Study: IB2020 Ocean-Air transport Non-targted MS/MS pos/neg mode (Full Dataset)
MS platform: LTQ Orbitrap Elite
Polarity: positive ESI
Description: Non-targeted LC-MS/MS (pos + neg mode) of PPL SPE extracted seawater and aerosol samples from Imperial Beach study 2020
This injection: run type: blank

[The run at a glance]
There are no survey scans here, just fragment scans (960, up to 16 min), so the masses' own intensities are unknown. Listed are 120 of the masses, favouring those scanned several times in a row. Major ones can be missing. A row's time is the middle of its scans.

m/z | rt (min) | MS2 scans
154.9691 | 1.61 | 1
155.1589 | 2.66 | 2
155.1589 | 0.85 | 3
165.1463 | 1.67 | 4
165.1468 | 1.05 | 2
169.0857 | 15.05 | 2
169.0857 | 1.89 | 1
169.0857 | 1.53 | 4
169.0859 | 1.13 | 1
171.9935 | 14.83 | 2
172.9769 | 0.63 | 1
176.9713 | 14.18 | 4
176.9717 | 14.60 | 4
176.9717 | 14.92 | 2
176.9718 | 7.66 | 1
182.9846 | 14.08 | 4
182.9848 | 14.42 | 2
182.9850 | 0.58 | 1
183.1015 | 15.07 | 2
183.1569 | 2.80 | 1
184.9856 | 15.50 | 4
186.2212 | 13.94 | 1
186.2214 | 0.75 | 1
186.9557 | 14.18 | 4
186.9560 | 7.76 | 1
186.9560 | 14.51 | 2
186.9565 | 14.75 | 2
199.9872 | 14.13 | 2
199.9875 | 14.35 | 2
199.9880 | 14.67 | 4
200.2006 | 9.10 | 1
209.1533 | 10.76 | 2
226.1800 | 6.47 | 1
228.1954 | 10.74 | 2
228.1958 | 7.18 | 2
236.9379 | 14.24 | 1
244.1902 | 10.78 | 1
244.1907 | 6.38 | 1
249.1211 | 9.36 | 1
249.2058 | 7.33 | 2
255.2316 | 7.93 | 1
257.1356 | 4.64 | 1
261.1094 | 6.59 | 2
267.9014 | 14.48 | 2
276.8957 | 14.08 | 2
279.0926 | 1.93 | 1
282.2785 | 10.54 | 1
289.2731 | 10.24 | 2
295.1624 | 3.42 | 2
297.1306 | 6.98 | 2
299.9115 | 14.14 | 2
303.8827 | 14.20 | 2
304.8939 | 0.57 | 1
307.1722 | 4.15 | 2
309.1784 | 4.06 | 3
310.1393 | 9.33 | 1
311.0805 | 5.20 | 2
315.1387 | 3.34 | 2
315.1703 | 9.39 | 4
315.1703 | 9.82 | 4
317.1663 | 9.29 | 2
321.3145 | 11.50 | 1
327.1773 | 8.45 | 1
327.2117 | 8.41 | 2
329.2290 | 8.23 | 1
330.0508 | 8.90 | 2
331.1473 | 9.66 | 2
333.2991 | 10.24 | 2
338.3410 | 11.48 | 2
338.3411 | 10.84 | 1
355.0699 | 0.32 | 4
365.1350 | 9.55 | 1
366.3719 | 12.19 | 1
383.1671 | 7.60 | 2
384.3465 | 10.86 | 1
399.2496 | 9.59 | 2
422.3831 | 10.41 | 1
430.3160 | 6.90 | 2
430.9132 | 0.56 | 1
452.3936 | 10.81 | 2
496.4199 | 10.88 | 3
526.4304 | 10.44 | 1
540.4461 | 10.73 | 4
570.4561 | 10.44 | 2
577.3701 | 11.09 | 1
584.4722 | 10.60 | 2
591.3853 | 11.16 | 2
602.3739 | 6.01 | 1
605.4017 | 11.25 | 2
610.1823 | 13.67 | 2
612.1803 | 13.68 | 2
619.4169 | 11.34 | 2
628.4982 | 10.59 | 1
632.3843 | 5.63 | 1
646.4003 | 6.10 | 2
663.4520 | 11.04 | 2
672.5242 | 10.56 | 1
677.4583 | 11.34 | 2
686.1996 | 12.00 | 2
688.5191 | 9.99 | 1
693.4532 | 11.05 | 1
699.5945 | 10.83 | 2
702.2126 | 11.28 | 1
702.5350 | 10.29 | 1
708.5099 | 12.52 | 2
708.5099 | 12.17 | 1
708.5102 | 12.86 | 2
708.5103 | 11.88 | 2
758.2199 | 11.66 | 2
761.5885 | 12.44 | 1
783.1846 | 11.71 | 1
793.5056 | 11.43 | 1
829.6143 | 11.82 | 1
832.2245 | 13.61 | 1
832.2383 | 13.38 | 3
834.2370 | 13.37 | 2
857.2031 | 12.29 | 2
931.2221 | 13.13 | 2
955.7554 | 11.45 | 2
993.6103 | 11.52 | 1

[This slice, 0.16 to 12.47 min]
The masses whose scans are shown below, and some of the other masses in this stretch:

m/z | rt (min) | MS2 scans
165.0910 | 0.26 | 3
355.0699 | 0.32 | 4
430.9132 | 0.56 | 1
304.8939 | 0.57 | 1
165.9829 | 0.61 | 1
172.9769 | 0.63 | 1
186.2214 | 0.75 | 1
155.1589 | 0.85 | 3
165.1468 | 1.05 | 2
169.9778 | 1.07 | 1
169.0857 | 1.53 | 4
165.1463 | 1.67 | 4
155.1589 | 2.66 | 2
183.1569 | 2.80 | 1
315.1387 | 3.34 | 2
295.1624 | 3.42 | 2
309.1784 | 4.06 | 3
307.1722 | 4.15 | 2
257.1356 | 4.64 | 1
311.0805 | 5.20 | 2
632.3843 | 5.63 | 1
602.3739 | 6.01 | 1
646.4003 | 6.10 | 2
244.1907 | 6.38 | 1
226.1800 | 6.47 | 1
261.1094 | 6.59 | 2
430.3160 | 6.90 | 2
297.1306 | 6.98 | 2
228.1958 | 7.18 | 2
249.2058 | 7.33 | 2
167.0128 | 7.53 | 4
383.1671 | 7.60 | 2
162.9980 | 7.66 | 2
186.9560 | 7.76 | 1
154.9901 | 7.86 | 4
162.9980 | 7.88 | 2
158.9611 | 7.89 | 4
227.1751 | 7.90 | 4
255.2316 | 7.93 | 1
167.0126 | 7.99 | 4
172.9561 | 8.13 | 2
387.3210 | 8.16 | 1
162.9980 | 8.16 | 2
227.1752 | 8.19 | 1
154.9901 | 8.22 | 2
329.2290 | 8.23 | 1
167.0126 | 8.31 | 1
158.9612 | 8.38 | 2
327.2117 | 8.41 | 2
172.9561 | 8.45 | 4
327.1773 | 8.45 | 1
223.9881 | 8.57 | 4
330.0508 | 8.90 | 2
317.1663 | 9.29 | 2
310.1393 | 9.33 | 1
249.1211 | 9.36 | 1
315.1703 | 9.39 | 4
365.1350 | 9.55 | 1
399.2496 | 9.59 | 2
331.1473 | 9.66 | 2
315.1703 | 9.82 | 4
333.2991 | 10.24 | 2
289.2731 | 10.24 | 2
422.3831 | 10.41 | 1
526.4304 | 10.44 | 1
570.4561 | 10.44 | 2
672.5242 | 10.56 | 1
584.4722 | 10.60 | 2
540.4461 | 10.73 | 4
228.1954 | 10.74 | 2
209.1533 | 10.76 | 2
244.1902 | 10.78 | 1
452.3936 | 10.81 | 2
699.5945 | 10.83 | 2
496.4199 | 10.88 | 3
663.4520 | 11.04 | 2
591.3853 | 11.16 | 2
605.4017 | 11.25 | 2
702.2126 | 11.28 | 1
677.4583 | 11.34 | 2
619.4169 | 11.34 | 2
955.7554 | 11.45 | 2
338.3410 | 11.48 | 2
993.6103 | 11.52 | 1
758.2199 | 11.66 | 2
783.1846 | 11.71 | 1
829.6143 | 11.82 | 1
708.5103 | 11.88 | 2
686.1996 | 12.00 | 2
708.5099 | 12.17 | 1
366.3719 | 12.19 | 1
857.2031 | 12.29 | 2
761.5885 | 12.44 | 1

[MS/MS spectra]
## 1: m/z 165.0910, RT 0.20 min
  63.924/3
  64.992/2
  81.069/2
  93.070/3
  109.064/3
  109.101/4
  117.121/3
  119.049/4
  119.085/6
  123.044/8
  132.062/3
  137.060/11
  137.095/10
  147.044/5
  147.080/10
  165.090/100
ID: Composition C10H13O2+; not identified further.

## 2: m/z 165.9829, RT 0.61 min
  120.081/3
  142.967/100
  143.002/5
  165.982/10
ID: Likely inorganic or metal-containing ion.

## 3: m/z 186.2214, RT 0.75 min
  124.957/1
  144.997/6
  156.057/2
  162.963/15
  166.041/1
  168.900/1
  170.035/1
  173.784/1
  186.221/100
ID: Composition C12H28N+; not identified further. A better scan would help confirm this.

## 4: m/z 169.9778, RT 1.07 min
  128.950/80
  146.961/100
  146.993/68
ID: Likely inorganic or metal-containing ion.

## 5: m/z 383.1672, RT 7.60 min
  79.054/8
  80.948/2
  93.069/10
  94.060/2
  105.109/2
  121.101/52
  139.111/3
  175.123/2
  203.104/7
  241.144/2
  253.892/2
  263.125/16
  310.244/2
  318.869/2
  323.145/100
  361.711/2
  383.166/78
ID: Ion C17H28NaO8+, likely [M+Na]+ of C17H28O8; structure open. Likely class: Carboxylic acids and derivatives.
Candidates for C17H28O8 [M+Na]+, with the chance of each:
  24% [5-acetyloxy-3,3-bis(2-acetyloxyethyl)pentyl] acetate, CC(=O)OCCC(CCOC(C)=O)(CCOC(C)=O)CCOC(C)=O
  17% 4,6,8-triacetyloxynonan-2-yl acetate, CC(=O)OC(C)CC(CC(CC(C)OC(C)=O)OC(C)=O)OC(C)=O
  6% [(2R,3R,4R,5S)-3,4,5-triacetyloxynonan-2-yl] acetate, CCCCC(OC(C)=O)C(OC(C)=O)C(OC(C)=O)C(C)OC(C)=O
  4% [(2S,3S,4R)-2,3,4-triacetyloxynonyl] acetate, CCCCCC(OC(C)=O)C(OC(C)=O)C(COC(C)=O)OC(C)=O
  49% something else

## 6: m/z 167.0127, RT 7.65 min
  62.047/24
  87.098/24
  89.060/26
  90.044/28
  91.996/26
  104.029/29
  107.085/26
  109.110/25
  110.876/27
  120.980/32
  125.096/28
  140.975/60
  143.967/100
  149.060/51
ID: Likely inorganic or metal-containing ion. A better scan would help confirm this.

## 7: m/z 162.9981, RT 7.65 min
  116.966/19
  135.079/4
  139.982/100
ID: Likely inorganic or metal-containing ion.

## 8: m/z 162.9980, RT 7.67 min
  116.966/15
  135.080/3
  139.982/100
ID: Likely inorganic or metal-containing ion.

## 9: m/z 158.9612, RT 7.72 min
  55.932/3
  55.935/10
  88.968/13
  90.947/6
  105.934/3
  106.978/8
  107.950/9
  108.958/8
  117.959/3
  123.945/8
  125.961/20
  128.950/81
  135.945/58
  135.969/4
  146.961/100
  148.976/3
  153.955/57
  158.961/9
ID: Likely inorganic or metal-containing ion.

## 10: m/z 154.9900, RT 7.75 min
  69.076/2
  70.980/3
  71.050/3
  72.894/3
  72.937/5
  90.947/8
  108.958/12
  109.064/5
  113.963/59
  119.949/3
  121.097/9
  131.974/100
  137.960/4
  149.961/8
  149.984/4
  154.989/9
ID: Likely inorganic or metal-containing ion.

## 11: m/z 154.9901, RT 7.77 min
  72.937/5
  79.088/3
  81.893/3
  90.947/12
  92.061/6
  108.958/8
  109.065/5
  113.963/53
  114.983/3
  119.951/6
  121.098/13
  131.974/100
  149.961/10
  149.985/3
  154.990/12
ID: Likely inorganic or metal-containing ion.

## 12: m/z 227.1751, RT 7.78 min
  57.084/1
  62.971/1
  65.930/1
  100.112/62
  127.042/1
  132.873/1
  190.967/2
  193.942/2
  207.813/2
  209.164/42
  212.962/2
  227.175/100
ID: Ion C12H23N2O2+, likely [M+H]+ of C12H22N2O2; structure open.

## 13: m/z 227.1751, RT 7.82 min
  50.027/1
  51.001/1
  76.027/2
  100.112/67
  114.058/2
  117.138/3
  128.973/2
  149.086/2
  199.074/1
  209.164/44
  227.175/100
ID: Tentatively 1,8-diazacyclotetradecane-2,7-dione, O=C1CCCCC(=O)NCCCCCCN1 (C12H22N2O2, [M+H]+).
Candidates for C12H22N2O2 [M+H]+, with the chance of each:
  63% 1,8-diazacyclotetradecane-2,7-dione, O=C1CCCCC(=O)NCCCCCCN1
  37% something else

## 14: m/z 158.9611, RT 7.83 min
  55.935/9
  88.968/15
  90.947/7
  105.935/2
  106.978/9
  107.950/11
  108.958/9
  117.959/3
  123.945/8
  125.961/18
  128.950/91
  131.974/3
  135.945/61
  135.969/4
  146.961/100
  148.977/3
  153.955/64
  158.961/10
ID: Likely inorganic or metal-containing ion.

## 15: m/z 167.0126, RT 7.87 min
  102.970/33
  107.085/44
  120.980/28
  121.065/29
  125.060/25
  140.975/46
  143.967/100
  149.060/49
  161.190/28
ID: Likely inorganic or metal-containing ion. A better scan would help confirm this.

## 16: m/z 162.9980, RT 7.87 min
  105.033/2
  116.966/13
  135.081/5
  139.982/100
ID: Likely inorganic or metal-containing ion.

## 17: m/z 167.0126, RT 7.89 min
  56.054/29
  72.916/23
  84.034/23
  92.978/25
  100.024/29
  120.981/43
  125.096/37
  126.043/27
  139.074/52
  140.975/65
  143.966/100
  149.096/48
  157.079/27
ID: Likely inorganic or metal-containing ion. A better scan would help confirm this.

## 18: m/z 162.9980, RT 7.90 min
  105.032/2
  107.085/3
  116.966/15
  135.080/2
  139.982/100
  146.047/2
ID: Likely inorganic or metal-containing ion.

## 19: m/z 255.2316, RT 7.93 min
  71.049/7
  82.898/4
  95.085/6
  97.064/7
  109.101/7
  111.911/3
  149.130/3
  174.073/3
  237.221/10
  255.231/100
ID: Composition C16H31O2+; not identified further.

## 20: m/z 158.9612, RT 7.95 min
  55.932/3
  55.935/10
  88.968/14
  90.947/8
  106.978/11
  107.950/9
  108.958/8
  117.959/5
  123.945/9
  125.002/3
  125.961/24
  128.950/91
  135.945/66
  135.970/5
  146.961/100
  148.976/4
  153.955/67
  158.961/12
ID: Likely inorganic or metal-containing ion.

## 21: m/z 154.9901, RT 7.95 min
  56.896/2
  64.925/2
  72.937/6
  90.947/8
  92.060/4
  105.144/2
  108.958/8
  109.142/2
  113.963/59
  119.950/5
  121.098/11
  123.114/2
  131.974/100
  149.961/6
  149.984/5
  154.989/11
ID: Likely inorganic or metal-containing ion.

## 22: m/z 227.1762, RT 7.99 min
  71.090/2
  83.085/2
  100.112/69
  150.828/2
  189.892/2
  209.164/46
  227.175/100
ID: Tentatively 1,8-diazacyclotetradecane-2,7-dione, O=C1CCCCC(=O)NCCCCCCN1 (C12H22N2O2, [M+H]+).
Candidates for C12H22N2O2 [M+H]+, with the chance of each:
  64% 1,8-diazacyclotetradecane-2,7-dione, O=C1CCCCC(=O)NCCCCCCN1
  36% something else

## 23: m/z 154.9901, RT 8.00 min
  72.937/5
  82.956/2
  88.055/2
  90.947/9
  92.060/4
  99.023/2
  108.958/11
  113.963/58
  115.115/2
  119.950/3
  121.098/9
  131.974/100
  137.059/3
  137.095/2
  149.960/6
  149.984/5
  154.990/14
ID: Likely inorganic or metal-containing ion.

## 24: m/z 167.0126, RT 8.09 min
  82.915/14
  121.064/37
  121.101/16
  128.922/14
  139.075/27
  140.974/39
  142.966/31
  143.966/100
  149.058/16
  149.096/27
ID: Likely inorganic or metal-containing ion. A better scan would help confirm this.

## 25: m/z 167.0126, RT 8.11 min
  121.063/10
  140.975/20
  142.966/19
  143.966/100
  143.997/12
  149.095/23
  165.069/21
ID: Likely inorganic or metal-containing ion.

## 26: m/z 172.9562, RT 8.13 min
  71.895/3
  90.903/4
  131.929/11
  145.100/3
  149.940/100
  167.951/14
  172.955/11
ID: Likely inorganic or metal-containing ion.

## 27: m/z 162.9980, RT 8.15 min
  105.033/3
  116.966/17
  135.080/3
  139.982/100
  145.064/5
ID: Likely inorganic or metal-containing ion.

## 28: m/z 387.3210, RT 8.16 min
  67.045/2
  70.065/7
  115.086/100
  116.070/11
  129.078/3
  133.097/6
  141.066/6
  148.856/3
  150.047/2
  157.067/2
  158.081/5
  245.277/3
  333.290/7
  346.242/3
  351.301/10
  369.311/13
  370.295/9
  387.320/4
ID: Best ion formula, uncertain: C21H43N2O4+.

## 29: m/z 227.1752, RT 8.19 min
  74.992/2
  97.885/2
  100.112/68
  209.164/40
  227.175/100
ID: Ion C12H23N2O2+, likely [M+H]+ of C12H22N2O2; structure open.

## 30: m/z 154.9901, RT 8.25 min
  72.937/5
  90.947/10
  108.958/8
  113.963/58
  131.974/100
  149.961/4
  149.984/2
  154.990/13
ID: Likely inorganic or metal-containing ion.

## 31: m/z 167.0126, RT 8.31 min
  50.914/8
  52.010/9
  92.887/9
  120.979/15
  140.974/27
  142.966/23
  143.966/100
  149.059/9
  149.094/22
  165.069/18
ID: Likely inorganic or metal-containing ion.

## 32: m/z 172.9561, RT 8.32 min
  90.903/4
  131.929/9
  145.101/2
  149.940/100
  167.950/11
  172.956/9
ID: Likely inorganic or metal-containing ion.

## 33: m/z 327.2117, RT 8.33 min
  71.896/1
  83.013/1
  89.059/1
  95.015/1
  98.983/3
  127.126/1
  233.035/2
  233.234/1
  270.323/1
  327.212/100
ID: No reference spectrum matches. No confident formula. Fragments with one fitting formula: 89.059 C4H9O2+, 83.013 C4H3O2+.

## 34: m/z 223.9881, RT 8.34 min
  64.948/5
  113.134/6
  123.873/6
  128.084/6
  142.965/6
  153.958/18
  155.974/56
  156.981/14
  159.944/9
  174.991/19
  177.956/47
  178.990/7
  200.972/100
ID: Likely inorganic or metal-containing ion.

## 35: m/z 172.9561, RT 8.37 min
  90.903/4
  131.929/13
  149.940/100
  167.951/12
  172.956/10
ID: Likely inorganic or metal-containing ion.

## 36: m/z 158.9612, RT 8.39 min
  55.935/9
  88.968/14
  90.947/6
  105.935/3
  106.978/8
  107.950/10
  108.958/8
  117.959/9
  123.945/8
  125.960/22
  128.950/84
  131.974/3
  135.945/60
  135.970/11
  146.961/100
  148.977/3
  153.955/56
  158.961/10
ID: Likely inorganic or metal-containing ion.

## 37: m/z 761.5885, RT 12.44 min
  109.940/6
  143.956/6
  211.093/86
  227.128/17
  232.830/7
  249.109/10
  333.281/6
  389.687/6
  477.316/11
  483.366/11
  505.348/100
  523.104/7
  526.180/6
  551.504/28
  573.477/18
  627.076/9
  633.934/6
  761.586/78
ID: Best ion formula, uncertain: C44H82NaO8+.

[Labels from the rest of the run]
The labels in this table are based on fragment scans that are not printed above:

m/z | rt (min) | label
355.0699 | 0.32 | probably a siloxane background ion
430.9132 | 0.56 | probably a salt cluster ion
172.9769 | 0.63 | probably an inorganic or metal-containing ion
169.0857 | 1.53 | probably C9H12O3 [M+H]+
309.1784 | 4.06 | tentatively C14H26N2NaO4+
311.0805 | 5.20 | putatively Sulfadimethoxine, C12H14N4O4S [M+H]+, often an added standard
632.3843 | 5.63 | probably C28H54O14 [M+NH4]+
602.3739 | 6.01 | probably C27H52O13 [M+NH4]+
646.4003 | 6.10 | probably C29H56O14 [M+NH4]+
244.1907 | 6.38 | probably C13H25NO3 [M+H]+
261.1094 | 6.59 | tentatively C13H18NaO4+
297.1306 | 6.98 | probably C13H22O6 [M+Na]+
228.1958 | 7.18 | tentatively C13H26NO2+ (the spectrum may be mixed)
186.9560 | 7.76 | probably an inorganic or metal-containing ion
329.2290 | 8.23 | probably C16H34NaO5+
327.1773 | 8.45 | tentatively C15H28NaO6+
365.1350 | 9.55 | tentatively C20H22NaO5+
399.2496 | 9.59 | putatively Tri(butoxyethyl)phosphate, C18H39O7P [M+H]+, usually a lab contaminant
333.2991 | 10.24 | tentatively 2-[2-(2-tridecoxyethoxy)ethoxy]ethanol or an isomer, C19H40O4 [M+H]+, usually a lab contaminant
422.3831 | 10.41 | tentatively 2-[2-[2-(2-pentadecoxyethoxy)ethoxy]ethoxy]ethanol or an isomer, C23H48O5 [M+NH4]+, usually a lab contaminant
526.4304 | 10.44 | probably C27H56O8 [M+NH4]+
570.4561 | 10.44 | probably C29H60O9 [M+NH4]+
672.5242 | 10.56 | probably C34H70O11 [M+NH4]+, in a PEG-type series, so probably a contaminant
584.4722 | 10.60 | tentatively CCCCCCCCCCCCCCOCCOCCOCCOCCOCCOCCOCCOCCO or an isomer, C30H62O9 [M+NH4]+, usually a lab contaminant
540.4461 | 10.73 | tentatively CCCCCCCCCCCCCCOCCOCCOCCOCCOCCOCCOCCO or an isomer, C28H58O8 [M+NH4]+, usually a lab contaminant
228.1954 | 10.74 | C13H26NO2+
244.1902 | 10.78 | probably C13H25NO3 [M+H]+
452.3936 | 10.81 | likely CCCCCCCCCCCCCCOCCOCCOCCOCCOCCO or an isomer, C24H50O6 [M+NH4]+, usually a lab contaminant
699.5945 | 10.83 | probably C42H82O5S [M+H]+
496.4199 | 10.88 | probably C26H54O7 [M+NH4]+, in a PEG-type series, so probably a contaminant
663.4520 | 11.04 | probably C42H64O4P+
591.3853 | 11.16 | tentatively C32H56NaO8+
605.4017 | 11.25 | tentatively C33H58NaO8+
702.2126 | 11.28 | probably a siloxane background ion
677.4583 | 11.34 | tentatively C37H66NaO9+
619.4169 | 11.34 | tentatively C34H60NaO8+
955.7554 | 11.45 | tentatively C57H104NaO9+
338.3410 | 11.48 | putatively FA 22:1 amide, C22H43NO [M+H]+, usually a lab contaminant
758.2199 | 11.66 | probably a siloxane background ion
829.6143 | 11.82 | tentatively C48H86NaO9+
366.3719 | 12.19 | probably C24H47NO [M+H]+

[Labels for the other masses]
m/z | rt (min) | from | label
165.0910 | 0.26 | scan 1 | C10H13O2+
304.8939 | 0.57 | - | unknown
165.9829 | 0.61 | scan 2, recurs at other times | probably an inorganic or metal-containing ion (perhaps background, or a peak's tail)
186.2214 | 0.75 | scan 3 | probably C12H28N+
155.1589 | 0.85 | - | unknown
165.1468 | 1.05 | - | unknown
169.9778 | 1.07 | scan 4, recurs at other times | probably an inorganic or metal-containing ion (perhaps background, or a peak's tail)
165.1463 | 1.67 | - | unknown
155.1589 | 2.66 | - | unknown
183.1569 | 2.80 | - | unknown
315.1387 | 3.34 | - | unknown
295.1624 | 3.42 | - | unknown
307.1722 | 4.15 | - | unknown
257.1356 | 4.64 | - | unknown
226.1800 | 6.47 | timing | probably [M+H-H2O]+ of the molecule that gives 244.1907 (C13H25NO3)
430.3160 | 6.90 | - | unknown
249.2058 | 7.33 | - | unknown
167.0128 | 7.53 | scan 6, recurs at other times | probably an inorganic or metal-containing ion (perhaps background, or a peak's tail)
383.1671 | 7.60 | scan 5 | probably C17H28O8 [M+Na]+
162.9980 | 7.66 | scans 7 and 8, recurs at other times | probably an inorganic or metal-containing ion (perhaps background, or a peak's tail)
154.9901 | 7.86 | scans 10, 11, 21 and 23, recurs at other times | probably an inorganic or metal-containing ion (perhaps background, or a peak's tail)
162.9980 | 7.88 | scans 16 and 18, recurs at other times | probably an inorganic or metal-containing ion (perhaps background, or a peak's tail)
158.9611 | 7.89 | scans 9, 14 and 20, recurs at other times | probably an inorganic or metal-containing ion (perhaps background, or a peak's tail)
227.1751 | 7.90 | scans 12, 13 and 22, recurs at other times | tentatively 1,8-diazacyclotetradecane-2,7-dione, C12H22N2O2 [M+H]+, usually a lab contaminant (perhaps background, or a peak's tail)
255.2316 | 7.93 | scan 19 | C16H31O2+
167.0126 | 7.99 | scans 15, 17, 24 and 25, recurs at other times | probably an inorganic or metal-containing ion (perhaps background, or a peak's tail)
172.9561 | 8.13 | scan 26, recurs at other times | probably an inorganic or metal-containing ion (perhaps background, or a peak's tail)
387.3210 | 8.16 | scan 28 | tentatively C21H43N2O4+
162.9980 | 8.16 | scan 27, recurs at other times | probably an inorganic or metal-containing ion (perhaps background, or a peak's tail)
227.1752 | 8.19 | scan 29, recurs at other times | probably C12H22N2O2 [M+H]+ (perhaps background, or a peak's tail)
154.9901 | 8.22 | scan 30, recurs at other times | probably an inorganic or metal-containing ion (perhaps background, or a peak's tail)
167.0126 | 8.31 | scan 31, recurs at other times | probably an inorganic or metal-containing ion (perhaps background, or a peak's tail)
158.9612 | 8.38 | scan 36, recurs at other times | probably an inorganic or metal-containing ion (perhaps background, or a peak's tail)
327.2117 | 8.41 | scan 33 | unknown
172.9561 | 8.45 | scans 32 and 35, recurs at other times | probably an inorganic or metal-containing ion (perhaps background, or a peak's tail)
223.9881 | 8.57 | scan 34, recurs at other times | probably an inorganic or metal-containing ion (perhaps background, or a peak's tail)
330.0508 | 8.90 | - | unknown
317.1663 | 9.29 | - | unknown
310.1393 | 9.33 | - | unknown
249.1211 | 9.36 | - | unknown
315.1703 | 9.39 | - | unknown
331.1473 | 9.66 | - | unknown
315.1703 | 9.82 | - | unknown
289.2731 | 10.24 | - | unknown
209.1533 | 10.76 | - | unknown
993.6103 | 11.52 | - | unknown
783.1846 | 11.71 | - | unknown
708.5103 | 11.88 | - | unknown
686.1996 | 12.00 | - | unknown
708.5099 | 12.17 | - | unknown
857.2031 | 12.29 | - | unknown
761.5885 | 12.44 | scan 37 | tentatively C44H82NaO8+

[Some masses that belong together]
- At 6.38 min, 2 masses probably come from one molecule, C13H25NO3: 244.1907 [M+H]+ and 226.1800 [M+H-H2O]+.